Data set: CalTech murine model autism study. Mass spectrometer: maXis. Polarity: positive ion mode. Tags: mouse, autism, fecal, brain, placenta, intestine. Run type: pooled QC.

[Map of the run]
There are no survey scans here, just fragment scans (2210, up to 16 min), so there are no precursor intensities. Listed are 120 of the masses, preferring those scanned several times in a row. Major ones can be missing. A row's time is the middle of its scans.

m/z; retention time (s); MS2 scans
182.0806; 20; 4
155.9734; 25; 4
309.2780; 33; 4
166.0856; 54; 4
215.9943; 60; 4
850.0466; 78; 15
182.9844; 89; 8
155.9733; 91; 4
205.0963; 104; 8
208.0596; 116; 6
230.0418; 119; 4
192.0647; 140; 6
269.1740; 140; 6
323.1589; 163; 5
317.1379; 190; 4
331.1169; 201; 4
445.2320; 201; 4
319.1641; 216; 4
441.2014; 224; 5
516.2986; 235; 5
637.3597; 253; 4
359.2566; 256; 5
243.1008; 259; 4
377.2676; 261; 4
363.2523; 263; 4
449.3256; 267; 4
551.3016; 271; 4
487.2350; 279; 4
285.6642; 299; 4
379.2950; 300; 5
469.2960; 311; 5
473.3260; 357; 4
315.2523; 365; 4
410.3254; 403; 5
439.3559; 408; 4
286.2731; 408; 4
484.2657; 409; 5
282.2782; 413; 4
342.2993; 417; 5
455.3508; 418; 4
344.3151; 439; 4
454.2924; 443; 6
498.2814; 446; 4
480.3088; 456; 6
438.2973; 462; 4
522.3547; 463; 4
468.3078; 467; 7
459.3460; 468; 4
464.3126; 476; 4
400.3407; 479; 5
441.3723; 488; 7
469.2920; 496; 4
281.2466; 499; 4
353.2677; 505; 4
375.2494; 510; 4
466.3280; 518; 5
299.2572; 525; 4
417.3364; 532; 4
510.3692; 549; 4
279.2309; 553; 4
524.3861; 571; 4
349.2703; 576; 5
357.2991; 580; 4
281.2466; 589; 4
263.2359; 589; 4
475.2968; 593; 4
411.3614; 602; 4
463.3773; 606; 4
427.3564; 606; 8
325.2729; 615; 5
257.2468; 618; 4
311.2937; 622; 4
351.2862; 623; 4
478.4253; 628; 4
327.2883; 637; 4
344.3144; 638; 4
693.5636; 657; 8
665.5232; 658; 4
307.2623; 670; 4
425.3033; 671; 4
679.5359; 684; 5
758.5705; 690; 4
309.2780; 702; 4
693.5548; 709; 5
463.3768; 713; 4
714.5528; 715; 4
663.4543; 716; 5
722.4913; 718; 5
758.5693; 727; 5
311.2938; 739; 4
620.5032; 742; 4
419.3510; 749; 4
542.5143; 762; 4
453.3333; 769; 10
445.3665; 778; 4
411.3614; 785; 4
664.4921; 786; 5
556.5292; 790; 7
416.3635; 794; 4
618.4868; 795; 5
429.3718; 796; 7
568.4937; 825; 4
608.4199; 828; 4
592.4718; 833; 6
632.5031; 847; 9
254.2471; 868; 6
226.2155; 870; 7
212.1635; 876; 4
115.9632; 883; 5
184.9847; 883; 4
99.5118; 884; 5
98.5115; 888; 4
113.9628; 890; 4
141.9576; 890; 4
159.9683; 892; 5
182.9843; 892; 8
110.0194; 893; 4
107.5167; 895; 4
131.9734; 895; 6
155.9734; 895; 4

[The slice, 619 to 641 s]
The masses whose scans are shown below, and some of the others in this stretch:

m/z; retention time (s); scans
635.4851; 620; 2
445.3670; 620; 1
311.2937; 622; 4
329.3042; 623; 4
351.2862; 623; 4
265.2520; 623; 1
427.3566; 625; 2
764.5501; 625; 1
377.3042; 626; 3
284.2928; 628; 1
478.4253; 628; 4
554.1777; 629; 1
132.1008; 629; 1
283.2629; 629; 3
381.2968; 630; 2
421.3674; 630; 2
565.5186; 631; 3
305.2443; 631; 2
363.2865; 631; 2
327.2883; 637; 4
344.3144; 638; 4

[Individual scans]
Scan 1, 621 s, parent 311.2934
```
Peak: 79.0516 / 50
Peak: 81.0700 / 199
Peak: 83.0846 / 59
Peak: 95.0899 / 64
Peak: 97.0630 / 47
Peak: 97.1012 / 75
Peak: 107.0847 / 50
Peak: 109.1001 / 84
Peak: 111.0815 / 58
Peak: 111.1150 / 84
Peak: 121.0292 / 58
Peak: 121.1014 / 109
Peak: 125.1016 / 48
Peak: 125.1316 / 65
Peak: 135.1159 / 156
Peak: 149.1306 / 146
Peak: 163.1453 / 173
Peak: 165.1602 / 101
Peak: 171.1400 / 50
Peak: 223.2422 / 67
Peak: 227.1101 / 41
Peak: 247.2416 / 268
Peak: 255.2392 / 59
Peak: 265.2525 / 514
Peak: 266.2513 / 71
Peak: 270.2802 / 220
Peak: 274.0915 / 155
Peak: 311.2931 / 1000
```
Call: Assigned product ions: 265.2525 C18H33O+, 247.2416 C18H31+, 81.0700 C6H9+. C20H39O2+; most likely C20H38O2 as [M+H]+. No structure assigned. Estimated probability 0.85. Likely class: Fatty Acyls.

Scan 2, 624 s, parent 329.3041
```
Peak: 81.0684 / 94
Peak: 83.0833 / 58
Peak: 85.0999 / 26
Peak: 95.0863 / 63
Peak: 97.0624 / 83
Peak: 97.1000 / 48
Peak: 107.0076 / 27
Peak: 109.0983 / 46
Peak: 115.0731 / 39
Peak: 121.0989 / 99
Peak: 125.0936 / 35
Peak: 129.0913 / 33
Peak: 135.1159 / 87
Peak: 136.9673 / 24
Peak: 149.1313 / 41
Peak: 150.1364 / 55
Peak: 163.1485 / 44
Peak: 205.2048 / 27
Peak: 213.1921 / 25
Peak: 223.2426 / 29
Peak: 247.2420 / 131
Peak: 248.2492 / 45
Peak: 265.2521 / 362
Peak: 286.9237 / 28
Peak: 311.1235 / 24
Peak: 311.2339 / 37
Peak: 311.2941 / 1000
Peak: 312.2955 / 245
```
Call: The ion is C20H41O3+. This ion alone may not settle the call. Estimated probability 0.94.

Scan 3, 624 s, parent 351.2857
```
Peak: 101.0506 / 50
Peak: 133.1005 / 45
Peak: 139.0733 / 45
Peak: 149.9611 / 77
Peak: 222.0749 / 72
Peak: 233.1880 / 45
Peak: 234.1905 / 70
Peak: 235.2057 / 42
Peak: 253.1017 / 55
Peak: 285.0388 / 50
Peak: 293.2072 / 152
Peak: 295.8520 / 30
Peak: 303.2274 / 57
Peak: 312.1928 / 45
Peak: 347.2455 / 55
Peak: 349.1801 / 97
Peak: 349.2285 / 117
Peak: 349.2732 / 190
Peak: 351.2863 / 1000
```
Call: The ion is C20H40NaO3+. This ion alone may not settle the call.

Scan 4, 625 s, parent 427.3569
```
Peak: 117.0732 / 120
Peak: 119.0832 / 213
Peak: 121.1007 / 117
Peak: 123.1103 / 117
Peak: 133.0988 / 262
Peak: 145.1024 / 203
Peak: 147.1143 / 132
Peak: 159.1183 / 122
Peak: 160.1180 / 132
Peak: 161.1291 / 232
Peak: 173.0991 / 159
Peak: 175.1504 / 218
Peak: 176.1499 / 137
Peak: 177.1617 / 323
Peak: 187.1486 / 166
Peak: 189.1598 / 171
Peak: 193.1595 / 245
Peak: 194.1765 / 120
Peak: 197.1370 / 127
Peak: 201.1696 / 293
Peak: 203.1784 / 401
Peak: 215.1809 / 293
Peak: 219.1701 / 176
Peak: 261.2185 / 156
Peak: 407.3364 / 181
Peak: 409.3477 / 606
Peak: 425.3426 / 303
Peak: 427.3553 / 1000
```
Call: Tentative composition C29H47O2+.

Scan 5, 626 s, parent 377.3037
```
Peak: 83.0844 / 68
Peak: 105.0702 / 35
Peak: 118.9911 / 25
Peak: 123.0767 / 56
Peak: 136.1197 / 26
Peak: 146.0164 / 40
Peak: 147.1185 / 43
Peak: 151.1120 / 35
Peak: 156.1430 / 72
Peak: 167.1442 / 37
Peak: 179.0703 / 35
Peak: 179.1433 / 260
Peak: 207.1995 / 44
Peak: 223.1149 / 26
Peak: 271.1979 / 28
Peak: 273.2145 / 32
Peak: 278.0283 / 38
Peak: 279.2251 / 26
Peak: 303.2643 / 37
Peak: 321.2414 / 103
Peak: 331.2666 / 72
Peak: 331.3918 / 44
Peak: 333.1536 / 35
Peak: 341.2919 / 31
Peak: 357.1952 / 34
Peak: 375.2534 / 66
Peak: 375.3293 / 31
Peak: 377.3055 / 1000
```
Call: Mass differences fit C4H8 to 321.2414. Tentative composition C24H41O3+.

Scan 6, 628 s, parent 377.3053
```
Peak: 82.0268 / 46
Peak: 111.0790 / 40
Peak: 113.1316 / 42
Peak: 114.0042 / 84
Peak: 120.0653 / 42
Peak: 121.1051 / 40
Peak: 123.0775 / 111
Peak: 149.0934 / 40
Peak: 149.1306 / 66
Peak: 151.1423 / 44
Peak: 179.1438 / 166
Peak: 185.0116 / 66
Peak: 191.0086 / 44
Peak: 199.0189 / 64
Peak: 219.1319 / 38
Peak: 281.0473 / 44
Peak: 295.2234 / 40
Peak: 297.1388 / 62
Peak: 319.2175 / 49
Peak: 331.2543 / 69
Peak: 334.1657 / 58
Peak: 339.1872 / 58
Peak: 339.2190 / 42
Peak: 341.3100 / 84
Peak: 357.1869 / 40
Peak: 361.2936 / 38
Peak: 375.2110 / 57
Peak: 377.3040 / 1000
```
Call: Tentative composition C24H41O3+. This scan alone may not settle the call.

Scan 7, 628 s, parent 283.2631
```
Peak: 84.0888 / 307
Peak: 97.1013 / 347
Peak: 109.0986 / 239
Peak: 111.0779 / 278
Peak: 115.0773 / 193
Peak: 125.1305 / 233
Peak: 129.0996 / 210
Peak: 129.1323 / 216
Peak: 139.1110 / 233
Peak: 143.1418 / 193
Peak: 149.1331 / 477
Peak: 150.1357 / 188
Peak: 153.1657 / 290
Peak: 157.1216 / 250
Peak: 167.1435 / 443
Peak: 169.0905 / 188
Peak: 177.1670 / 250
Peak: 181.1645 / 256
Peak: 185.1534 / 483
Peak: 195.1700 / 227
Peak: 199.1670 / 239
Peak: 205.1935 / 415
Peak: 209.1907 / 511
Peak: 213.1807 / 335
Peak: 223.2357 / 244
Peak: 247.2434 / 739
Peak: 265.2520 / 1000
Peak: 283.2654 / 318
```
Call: Mass differences fit H2O to 265.2520. The ion is C18H35O2+.

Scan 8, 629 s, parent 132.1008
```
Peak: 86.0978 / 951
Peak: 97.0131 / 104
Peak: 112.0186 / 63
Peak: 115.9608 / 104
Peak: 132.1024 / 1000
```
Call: Tentative composition C6H14NO2+. This scan alone may not settle the call.

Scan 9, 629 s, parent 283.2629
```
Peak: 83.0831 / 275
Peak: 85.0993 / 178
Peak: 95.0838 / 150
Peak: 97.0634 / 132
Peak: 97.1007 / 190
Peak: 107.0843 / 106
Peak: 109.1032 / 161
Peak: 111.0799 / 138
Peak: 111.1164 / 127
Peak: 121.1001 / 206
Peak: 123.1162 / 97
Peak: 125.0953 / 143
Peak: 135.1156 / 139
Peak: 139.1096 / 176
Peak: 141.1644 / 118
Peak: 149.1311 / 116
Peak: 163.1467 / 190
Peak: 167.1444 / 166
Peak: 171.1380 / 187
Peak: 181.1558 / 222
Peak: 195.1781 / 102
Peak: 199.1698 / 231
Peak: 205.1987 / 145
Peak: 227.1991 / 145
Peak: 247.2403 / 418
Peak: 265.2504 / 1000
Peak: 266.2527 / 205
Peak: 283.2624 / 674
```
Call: Mass differences fit 2 H2O to 247.2403, C4H8 to 227.1991. The ion is C18H35O2+. This scan alone may not settle the call. Estimated probability 0.97.
Candidates for C18H34O2 [M+H]+, with the chance of each: 10-nonyloxecan-2-one, CCCCCCCCCC1CCCCCCCC(=O)O1 (6%); 9-decyloxonan-2-one, CCCCCCCCCCC1CCCCCCC(=O)O1 (6%); 13-hexyl-oxacyclotridecan-2-one, CCCCCCC1CCCCCCCCCCC(=O)O1 (3%); other (85%)

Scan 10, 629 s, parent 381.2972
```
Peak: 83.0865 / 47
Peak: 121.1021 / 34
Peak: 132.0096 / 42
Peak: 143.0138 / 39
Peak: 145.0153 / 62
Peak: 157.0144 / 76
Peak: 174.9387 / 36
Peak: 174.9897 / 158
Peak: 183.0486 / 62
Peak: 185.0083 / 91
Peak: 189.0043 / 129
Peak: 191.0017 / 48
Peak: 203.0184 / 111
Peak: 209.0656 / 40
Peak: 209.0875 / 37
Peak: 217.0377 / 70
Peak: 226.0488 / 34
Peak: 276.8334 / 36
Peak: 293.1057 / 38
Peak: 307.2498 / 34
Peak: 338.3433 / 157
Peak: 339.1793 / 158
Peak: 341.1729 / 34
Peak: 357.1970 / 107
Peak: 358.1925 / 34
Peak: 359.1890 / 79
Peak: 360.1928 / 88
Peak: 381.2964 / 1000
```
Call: The ion is C21H42NaO4+. This ion alone may not settle the call.

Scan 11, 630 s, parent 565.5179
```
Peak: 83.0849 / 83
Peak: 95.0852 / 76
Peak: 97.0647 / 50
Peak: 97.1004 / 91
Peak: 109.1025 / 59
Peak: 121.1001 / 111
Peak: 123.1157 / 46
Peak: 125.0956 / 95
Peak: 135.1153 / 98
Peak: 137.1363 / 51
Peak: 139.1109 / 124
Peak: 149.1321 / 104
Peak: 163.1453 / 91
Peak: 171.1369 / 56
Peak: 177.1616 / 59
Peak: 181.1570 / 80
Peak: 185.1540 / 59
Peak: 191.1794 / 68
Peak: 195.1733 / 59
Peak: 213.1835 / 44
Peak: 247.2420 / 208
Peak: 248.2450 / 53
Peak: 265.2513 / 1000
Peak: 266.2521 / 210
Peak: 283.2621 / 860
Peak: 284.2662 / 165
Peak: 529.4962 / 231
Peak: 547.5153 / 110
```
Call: Fragment formulas: 529.4962 C36H65O2+, 283.2621 C18H35O2+, 265.2513 C18H33O+. The ion is C36H69O4+. Estimated probability 1.00. Likely class: Fatty Acyls.

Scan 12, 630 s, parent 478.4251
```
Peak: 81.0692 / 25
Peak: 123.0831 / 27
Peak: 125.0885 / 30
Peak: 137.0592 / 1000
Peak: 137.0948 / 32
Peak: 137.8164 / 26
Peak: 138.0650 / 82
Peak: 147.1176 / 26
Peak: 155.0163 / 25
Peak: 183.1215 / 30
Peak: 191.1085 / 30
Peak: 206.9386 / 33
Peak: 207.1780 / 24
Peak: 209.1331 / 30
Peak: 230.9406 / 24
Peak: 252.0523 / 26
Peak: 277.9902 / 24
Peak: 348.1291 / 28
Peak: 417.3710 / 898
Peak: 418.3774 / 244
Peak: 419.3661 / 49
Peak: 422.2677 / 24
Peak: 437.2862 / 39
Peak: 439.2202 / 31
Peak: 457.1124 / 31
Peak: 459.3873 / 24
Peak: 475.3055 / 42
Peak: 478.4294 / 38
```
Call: Ranked ion formulas (unconfirmed): C30H56NO3+ 0.77. Top candidate: [M+H]+ of C30H55NO3.

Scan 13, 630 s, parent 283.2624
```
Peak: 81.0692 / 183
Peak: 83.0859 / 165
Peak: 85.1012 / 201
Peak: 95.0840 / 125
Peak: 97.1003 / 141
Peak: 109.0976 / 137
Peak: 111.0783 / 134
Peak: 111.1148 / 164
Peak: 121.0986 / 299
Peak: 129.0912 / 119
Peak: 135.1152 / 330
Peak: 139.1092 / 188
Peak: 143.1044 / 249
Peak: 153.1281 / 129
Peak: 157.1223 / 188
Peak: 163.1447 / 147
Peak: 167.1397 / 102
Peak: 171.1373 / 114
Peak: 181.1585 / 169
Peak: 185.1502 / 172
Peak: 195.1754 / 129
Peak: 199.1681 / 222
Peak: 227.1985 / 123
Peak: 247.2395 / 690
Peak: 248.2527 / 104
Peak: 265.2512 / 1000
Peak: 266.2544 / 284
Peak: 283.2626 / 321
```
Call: Mass differences fit H2O to 265.2512, C4H8 to 227.1985. The ion is C18H35O2+. This scan alone may not settle the call.

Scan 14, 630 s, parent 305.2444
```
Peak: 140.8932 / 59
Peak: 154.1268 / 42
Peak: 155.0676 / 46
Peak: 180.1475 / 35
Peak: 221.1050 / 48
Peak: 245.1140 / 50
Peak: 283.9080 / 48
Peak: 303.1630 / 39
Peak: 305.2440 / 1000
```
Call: The ion is C18H34NaO2+. This ion alone may not settle the call.

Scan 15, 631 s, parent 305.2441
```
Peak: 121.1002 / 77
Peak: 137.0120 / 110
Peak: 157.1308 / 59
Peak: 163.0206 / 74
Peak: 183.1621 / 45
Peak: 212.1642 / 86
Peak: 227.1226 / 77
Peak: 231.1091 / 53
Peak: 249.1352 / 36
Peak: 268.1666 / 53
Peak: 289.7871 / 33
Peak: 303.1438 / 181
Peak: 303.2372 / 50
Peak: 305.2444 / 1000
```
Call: The ion is C18H34NaO2+. This ion alone may not settle the call.

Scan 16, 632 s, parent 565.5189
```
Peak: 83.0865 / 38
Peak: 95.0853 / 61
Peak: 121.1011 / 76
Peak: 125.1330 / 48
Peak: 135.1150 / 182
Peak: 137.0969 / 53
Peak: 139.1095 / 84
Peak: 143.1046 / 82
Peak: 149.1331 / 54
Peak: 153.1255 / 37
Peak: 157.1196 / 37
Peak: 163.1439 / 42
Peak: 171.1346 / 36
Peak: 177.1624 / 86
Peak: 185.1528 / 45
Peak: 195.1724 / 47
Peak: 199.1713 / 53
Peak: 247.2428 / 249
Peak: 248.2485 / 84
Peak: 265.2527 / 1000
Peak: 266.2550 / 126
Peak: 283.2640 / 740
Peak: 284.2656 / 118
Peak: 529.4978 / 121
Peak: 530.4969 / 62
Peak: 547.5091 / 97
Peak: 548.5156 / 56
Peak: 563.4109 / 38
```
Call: Mass differences fit 2 H2O to 529.4978. The ion is C36H69O4+. This scan alone may not settle the call.

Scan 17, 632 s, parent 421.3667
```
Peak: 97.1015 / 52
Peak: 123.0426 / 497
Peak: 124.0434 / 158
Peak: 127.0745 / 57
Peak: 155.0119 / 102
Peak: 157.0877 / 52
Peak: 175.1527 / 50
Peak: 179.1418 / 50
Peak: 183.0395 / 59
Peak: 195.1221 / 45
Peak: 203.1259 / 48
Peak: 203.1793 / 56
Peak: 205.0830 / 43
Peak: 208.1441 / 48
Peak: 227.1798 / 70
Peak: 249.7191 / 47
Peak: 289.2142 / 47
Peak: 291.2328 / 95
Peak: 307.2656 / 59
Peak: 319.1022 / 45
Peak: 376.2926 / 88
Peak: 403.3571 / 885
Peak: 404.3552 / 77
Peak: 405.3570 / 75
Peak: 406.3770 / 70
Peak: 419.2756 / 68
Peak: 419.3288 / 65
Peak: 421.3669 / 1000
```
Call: Mass differences fit H2O to 403.3571. C27H49O3+; most likely C27H48O3 as [M+H]+. No structure assigned. Estimated probability 0.71.

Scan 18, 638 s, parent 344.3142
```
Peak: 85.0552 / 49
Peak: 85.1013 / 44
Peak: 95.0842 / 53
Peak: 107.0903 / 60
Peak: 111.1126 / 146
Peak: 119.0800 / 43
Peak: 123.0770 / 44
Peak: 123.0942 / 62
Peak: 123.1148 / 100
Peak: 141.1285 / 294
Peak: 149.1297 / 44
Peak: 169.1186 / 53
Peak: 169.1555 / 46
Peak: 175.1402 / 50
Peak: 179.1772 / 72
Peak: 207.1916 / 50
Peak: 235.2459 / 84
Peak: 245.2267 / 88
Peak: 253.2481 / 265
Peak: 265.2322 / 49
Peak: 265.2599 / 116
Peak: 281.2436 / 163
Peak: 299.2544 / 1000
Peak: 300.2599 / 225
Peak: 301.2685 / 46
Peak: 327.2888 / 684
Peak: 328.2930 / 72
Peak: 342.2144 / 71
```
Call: The ion is C20H42NO3+. This scan alone may not settle the call. Some main peaks are unassigned, so the spectrum may be mixed.

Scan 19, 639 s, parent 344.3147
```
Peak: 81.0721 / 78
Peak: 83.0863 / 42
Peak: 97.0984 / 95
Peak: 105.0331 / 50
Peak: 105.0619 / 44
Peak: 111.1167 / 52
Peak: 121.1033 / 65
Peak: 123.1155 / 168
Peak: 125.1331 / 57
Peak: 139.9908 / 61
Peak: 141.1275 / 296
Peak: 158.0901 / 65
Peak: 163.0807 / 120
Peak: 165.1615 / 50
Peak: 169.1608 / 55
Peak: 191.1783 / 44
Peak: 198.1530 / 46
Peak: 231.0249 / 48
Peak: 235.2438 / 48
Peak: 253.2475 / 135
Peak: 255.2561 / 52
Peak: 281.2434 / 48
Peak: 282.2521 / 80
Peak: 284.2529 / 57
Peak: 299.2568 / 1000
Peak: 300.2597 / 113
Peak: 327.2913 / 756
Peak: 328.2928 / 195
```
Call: Mass differences fit C2H7N to 299.2568. The ion is C20H42NO3+. This scan alone may not settle the call. Estimated probability 0.97.

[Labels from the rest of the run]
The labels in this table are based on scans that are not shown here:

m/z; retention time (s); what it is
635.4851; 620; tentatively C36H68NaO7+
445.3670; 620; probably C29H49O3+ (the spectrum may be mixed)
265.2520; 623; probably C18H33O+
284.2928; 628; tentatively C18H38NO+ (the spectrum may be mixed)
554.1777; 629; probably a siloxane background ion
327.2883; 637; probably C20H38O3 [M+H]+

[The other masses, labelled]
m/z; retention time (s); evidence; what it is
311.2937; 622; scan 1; probably C20H38O2 [M+H]+
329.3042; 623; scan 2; probably C20H41O3+
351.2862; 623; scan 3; probably C20H40NaO3+
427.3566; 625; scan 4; tentatively C29H47O2+
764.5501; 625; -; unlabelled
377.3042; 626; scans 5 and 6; tentatively C24H41O3+
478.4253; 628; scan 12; unlabelled
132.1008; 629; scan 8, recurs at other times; tentatively C6H14NO2+ (perhaps background, or a peak's tail)
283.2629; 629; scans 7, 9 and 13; probably C18H35O2+
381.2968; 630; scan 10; probably C21H42NaO4+
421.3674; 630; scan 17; probably C27H48O3 [M+H]+
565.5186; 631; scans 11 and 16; C36H69O4+
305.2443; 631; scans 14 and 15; probably C18H34NaO2+
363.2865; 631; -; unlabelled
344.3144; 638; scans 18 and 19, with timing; probably [M+NH4]+ of the molecule that gives 327.2883 (C20H38O3)

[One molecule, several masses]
- At 637 s, 2 masses probably come from one molecule, C20H38O3: 327.2883 [M+H]+ and 344.3144 [M+NH4]+.